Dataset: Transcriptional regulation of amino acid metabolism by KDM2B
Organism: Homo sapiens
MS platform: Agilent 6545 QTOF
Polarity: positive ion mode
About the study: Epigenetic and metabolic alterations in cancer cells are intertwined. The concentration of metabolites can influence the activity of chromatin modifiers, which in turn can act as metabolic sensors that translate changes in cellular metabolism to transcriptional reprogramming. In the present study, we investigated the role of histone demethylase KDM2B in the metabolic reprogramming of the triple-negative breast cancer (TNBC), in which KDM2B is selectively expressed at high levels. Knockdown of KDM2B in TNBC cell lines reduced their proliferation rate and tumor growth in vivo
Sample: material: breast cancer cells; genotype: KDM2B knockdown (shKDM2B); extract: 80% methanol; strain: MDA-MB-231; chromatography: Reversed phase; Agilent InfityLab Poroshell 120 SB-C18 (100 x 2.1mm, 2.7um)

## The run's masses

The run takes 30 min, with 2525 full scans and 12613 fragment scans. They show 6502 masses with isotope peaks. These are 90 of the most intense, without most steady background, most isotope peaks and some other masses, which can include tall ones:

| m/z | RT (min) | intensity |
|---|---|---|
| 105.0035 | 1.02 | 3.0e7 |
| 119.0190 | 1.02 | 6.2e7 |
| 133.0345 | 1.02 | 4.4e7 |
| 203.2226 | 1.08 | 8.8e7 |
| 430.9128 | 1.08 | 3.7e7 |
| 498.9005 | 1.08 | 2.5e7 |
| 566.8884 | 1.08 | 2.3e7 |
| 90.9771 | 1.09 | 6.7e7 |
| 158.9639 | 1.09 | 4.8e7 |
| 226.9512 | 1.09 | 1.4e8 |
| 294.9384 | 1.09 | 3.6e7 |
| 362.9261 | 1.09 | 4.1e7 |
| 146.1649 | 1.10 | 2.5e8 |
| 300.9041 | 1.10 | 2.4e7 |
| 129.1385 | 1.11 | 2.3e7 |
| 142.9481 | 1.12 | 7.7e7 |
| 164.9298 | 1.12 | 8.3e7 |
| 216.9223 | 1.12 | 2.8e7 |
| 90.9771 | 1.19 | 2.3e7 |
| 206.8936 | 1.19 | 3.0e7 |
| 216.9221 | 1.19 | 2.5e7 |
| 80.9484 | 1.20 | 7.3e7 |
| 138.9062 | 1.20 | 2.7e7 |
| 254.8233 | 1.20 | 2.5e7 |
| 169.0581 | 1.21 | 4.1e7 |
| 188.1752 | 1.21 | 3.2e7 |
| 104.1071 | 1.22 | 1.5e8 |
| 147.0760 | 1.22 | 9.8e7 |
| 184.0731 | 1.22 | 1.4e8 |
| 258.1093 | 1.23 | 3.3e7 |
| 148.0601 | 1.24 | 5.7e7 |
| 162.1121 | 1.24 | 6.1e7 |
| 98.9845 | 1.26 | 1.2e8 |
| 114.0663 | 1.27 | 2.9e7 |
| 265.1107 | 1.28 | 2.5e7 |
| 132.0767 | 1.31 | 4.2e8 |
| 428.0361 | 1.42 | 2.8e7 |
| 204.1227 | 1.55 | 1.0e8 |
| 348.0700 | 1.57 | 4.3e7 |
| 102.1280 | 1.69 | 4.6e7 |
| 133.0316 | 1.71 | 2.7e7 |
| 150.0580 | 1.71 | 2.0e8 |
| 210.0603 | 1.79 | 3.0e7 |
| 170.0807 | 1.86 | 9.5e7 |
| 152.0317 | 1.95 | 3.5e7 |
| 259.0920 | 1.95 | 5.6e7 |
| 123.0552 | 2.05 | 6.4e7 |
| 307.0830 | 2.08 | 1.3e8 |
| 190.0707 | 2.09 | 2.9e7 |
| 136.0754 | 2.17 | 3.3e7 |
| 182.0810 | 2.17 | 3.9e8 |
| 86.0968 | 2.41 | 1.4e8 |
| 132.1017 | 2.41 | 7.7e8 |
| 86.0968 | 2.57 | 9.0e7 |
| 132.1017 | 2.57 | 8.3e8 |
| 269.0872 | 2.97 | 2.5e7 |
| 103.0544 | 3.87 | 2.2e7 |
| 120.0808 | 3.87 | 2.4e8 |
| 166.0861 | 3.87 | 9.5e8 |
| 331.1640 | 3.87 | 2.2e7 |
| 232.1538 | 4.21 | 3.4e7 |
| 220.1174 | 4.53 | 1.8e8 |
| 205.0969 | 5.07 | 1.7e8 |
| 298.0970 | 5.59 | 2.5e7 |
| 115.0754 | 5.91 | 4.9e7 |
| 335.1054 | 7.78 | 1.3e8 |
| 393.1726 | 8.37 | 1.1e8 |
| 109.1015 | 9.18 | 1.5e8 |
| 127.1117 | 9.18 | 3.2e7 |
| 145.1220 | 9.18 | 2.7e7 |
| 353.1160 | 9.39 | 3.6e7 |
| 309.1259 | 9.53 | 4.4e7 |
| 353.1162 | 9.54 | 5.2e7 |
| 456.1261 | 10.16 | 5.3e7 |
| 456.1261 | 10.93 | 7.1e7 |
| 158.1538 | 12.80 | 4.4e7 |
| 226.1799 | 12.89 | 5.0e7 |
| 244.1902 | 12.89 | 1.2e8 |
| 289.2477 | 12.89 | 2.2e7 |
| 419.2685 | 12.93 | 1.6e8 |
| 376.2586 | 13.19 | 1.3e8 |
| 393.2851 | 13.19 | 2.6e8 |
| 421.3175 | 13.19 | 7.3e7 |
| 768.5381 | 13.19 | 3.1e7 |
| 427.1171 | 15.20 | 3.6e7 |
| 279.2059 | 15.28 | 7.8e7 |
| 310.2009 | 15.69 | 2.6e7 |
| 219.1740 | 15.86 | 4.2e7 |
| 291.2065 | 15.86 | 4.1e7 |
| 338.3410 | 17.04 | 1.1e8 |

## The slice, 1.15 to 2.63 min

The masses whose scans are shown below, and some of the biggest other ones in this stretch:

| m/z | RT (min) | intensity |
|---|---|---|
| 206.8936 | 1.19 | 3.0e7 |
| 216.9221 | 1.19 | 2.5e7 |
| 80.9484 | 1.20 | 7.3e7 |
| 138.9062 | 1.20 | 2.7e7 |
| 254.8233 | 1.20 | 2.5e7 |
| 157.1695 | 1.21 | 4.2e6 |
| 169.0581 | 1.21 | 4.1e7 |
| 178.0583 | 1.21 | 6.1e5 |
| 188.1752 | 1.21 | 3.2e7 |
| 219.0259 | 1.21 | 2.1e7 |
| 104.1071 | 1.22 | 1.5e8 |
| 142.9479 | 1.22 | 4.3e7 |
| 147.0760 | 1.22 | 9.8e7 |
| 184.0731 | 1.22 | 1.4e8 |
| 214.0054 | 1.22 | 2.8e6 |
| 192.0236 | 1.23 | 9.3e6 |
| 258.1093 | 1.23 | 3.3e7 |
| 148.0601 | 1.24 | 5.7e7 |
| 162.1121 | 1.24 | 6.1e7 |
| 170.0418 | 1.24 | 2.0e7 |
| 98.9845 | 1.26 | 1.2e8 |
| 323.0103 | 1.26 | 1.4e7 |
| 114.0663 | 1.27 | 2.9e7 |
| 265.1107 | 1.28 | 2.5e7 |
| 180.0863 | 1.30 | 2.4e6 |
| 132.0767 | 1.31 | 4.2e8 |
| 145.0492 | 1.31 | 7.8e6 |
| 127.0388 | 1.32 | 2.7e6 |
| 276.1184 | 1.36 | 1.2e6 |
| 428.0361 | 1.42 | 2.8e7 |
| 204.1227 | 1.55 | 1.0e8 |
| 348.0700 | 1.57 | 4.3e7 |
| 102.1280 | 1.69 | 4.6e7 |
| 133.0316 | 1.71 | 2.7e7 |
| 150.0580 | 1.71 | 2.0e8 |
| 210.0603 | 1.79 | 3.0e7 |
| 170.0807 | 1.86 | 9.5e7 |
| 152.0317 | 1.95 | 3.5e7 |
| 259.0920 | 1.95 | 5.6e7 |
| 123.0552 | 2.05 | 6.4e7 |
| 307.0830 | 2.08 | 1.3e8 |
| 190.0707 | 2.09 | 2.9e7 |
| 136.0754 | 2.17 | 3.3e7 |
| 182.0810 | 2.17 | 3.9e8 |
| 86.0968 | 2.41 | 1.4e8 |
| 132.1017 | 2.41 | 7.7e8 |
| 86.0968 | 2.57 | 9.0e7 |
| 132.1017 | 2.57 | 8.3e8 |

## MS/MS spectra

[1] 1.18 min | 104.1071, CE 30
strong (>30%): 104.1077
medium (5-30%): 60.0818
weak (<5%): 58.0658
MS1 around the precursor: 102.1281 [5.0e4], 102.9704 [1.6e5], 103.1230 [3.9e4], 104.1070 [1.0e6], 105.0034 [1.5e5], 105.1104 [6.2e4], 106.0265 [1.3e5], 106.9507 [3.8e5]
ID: Ion formula probably C5H14NO+. May be an in-source fragment. Estimated probability 0.70.
Assigned peaks:
  58.0658: C3H8N+ loss of C2H6O
  60.0818: C3H10N+ loss of C2H4O
  104.1077: C5H14NO+ precursor

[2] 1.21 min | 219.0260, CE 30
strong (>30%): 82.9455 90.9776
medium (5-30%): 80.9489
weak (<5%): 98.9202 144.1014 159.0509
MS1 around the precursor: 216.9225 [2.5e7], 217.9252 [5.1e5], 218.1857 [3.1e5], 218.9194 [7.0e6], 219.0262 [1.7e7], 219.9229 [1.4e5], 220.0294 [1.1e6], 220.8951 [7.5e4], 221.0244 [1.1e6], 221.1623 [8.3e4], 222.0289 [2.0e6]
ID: Reads as inorganic or metal-containing ion. This scan alone may not settle the call. Estimated probability 0.78.

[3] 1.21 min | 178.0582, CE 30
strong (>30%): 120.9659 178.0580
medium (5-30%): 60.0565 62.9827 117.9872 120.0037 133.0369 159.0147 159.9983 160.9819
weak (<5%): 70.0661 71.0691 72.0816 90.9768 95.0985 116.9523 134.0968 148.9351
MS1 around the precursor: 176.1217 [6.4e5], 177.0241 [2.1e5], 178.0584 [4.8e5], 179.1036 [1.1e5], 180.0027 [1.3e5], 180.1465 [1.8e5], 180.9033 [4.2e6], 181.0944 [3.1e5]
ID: The ion is C6H9N3NaO2+.

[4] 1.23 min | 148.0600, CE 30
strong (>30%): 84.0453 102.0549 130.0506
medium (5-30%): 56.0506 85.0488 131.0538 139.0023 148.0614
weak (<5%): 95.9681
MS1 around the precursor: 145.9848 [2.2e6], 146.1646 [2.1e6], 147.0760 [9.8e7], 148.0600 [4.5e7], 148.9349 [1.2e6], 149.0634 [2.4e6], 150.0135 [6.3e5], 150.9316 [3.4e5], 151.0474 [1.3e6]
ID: Neutral formula C5H9NO4 ([M+H]+); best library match glutamic acid, SMILES NC(CCC(=O)O)C(=O)O.
Assigned peaks:
  56.0506: C3H6N+ loss of C2H4O4
  84.0453: C4H6NO+ loss of CH2O2 + H2O
  102.0549: C4H8NO2+ loss of CH2O2
  130.0506: C5H8NO3+ loss of H2O
  148.0614: C5H10NO4+ precursor

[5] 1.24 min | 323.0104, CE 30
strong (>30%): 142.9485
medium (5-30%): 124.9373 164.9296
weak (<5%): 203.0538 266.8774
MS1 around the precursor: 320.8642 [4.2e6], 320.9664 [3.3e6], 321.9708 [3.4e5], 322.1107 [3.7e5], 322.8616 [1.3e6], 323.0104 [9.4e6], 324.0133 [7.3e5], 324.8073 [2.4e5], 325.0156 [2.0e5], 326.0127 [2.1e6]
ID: Reads as inorganic or metal-containing ion. Estimated probability 0.80.

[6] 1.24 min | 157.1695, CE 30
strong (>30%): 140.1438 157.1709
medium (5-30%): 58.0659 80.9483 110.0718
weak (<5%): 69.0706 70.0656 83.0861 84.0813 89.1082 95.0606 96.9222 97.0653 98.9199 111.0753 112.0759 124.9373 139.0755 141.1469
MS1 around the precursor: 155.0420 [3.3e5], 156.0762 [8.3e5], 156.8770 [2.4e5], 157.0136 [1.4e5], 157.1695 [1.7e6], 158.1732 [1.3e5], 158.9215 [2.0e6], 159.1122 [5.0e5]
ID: Ion formula probably C9H21N2+. This spectrum alone may not be enough to confirm it. Estimated probability 0.84.
Assigned peaks:
  58.0659: C3H8N+ loss of C6H13N
  84.0813: C5H10N+ loss of C4H11N
  140.1438: C9H18N+ loss of NH3
  157.1709: C9H21N2+ precursor
Candidates for C9H20N2 [M+H]+, with the chance of each:
  4-Amino-2,2,6,6-tetramethylpyridine, CC1(C)CC(N)CC(C)(C)N1: 38%
  other: 62%

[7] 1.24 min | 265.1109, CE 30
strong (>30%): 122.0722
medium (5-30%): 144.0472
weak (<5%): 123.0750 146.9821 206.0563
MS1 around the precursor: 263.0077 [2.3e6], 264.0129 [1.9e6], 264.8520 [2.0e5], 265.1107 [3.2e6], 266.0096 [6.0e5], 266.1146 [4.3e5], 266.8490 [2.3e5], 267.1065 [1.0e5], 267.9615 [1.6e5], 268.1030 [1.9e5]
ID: [M]+ of C12H17N4OS, probably Thiamine, Cc1ncc(C[n+]2csc(CCO)c2C)c(N)n1. Estimated probability 0.87.
Assigned peaks:
  122.0722: C6H8N3+ (*Cc1cnc(C)nc1N)
Candidates for C12H17N4OS [M]+, with the chance of each:
  Thiamine, Cc1ncc(C[n+]2csc(CCO)c2C)c(N)n1: 87%
  other: 13%

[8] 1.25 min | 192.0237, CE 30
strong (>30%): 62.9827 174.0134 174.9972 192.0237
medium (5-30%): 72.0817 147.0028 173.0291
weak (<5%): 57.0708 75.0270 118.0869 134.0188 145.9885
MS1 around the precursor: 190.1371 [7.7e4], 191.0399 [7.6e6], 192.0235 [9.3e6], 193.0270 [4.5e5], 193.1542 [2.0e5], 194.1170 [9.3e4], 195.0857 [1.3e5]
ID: Comes out with scan 4, and the two masses fit one molecule, C5H9NO4, as [M+H]+ there and [M+2Na-H]+ here. Going by this scan only: Precursor loses NH3 to 174.9972, H2O to 174.0134, CH3NO to 147.0028, C5H7NO3 to 62.9827.

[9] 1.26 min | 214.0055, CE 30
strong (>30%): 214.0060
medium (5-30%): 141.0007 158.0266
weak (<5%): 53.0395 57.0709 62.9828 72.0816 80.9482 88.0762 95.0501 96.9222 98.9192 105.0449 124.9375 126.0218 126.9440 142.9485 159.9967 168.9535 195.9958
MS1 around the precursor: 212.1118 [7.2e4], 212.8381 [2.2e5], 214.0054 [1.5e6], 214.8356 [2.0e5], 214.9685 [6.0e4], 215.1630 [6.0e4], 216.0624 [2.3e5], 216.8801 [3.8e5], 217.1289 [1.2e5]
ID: Precursor loses H2O to 195.9958.

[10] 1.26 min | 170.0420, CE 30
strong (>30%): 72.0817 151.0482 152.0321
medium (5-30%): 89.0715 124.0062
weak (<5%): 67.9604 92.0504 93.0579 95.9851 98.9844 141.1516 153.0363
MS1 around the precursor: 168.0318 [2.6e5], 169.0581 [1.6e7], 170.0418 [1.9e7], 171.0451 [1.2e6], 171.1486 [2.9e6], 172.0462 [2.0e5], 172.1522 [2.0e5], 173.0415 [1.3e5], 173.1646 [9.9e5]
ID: Appears at about the same time as scan 4, and the two masses fit one molecule, C5H9NO4, as [M+H]+ there and [M+Na]+ here. [M+Na]+ of C5H9NO4, probably glutamic acid, NC(CCC(=O)O)C(=O)O.

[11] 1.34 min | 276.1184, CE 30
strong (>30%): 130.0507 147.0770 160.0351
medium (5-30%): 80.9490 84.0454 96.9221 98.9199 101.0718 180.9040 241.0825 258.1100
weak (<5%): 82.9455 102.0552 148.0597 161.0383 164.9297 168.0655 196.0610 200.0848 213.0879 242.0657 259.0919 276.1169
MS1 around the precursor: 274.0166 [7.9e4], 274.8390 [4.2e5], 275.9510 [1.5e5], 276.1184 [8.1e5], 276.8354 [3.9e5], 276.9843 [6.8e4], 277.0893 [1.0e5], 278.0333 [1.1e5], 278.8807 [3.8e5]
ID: The ion is C10H18N3O6+. Estimated probability 1.00. Likely class: Carboxylic acids and derivatives.
Assigned peaks:
  84.0454: C4H6NO+
  101.0718: C4H9N2O+
  102.0552: C4H8NO2+
  130.0507: C5H8NO3+
  147.0770: C5H11N2O3+
  160.0351: C4H6N3O4+
  213.0879: C9H13N2O4+ loss of CH5NO2
  241.0825: C10H13N2O5+ loss of H2O + NH3
  258.1100: C10H16N3O5+ loss of H2O
  276.1169: C10H18N3O6+ precursor

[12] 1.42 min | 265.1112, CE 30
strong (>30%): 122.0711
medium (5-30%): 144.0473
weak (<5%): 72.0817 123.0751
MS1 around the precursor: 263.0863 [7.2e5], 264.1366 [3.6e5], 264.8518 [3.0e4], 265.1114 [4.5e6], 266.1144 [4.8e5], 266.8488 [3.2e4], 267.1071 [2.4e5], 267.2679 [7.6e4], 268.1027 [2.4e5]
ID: The ion is C12H17N4OS+. Estimated probability 1.00.
Assigned peaks:
  122.0711: C6H8N3+

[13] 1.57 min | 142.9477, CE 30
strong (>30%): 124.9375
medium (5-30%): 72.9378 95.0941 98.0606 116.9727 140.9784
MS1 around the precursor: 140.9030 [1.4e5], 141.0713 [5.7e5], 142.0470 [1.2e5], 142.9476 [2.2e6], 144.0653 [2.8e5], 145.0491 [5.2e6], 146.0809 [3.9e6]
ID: Reads as inorganic or metal-containing ion. Estimated probability 0.65.

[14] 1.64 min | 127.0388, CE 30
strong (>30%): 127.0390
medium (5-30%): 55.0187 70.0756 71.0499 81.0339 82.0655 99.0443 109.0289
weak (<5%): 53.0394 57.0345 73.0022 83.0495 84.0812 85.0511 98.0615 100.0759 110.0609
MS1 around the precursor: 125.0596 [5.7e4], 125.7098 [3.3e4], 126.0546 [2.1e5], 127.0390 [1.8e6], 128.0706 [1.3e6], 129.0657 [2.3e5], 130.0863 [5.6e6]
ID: Precursor loses H2O to 109.0289, CO to 99.0443, CH2O2 to 81.0339, C2H2O3 to 53.0394. By mass alone: 109.0289 C6H5O2+, 99.0443 C5H7O2+, 83.0495 C5H7O+, 81.0339 C5H5O+.

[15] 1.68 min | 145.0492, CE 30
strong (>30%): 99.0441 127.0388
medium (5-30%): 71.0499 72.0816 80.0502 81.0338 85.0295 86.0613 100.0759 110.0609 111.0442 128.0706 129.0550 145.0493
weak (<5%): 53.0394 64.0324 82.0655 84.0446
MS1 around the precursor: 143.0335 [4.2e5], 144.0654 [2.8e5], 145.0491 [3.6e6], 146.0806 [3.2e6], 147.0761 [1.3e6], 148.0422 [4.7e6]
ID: The ion is C6H9O4+. May be an in-source fragment. Estimated probability 1.00.
Assigned peaks:
  53.0394: C4H5+ loss of C2H4O4
  71.0499: C4H7O+ loss of C2H2O3
  81.0338: C5H5O+ loss of CH2O2 + H2O
  85.0295: C4H5O2+ loss of C2H4O2
  99.0441: C5H7O2+ loss of CH2O2
  127.0388: C6H7O3+ loss of H2O
  145.0493: C6H9O4+ precursor

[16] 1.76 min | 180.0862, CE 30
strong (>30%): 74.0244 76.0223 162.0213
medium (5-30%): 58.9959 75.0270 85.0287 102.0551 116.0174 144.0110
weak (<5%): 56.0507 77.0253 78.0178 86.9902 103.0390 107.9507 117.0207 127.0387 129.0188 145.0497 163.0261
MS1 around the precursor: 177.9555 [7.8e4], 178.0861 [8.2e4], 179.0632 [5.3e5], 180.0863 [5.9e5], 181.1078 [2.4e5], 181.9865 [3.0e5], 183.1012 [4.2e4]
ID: The ion is C6H14NO5+. This scan alone may not settle the call. Much of the strong signal is not assigned to this ion.

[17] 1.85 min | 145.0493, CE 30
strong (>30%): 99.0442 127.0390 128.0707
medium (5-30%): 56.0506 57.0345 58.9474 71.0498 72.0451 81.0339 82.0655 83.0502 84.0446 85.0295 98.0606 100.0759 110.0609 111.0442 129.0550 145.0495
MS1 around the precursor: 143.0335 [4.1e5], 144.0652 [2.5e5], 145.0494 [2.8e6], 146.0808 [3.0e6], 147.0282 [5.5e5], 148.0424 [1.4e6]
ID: The ion is C6H9O4+. May be an in-source fragment. Estimated probability 1.00.
Assigned peaks:
  57.0345: C3H5O+ loss of C3H4O3
  71.0498: C4H7O+ loss of C2H2O3
  81.0339: C5H5O+ loss of CH2O2 + H2O
  83.0502: C5H7O+ loss of CH2O3
  85.0295: C4H5O2+ loss of C2H4O2
  99.0442: C5H7O2+ loss of CH2O2
  127.0390: C6H7O3+ loss of H2O
  145.0495: C6H9O4+ precursor

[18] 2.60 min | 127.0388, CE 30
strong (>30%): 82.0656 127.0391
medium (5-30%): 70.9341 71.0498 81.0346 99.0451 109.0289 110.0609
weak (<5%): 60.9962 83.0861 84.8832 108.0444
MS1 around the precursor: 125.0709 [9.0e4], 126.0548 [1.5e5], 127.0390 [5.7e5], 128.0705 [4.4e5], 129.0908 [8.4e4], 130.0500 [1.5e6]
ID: This mass peaks at the same time as that of scan 15, whose fragments include this mass, so it may be a piece broken off in the ion source. From this scan alone: The ion is C6H7O3+. This scan alone may not settle the call.

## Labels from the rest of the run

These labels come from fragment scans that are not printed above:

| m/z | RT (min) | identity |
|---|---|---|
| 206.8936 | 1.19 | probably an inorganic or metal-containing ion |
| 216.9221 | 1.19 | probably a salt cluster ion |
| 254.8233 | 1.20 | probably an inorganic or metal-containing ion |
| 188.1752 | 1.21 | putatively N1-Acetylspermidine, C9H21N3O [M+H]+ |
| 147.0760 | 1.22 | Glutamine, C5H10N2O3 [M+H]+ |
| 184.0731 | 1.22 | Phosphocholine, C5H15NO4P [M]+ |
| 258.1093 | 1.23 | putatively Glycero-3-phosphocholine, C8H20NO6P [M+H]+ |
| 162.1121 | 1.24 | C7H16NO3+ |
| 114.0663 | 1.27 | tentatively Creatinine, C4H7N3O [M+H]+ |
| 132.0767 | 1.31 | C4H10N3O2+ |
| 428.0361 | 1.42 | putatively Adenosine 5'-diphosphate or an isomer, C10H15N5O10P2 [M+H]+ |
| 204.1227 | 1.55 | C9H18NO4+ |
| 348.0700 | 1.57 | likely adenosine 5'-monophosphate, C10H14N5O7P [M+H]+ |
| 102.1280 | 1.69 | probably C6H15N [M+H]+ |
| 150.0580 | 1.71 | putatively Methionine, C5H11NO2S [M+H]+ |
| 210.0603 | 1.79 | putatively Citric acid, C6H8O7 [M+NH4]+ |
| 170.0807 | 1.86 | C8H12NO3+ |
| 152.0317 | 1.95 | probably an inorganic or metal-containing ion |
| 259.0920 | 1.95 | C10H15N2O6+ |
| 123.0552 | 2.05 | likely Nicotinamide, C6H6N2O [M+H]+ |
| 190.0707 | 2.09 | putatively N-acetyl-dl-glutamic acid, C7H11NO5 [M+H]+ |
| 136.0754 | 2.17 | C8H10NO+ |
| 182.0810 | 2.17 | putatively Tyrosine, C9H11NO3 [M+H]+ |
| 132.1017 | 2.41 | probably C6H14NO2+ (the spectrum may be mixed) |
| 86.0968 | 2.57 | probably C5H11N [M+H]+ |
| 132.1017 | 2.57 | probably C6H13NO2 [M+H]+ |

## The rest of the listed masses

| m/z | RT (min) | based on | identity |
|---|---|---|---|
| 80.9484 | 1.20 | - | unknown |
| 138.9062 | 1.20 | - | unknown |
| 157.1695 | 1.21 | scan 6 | tentatively C9H21N2+ |
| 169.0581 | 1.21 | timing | probably [M+Na]+ of the molecule that gives 147.0760 (Glutamine) |
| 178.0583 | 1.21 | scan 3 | probably C6H9N3NaO2+ |
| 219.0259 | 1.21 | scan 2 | probably an inorganic or metal-containing ion |
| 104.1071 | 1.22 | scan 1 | tentatively C5H14NO+ |
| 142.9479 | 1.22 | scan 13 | probably an inorganic or metal-containing ion |
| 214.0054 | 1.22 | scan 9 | unknown |
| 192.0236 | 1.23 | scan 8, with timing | probably [M+2Na-H]+ of the molecule that gives 148.0601 (putatively glutamic acid) |
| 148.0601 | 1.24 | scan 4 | putatively glutamic acid, C5H9NO4 [M+H]+ |
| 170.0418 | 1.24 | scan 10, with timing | probably [M+Na]+ of the molecule that gives 148.0601 (putatively glutamic acid) |
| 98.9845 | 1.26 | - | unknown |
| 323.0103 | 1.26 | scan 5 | probably an inorganic or metal-containing ion |
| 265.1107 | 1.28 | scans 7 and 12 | likely Thiamine, C12H17N4OS [M]+ |
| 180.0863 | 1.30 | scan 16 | probably C6H14NO5+ (the spectrum may be mixed) |
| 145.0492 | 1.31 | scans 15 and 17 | C6H9O4+ |
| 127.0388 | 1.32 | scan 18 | probably C6H7O3+ |
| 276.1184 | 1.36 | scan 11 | C10H18N3O6+ |
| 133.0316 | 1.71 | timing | probably [M+H-NH3]+ of the molecule that gives 150.0580 (putatively Methionine) |
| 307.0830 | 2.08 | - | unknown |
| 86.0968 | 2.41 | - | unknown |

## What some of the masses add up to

- At 1.22 min, 2 masses probably come from one molecule, Glutamine (C5H10N2O3): 147.0760 [M+H]+ and 169.0581 [M+Na]+.
- At 1.24 min, 3 masses probably come from one molecule, putatively glutamic acid (C5H9NO4): 148.0601 [M+H]+, 170.0418 [M+Na]+ and 192.0236 [M+2Na-H]+.
- At 1.71 min, 2 masses probably come from one molecule, putatively Methionine (C5H11NO2S): 150.0580 [M+H]+ and 133.0316 [M+H-NH3]+.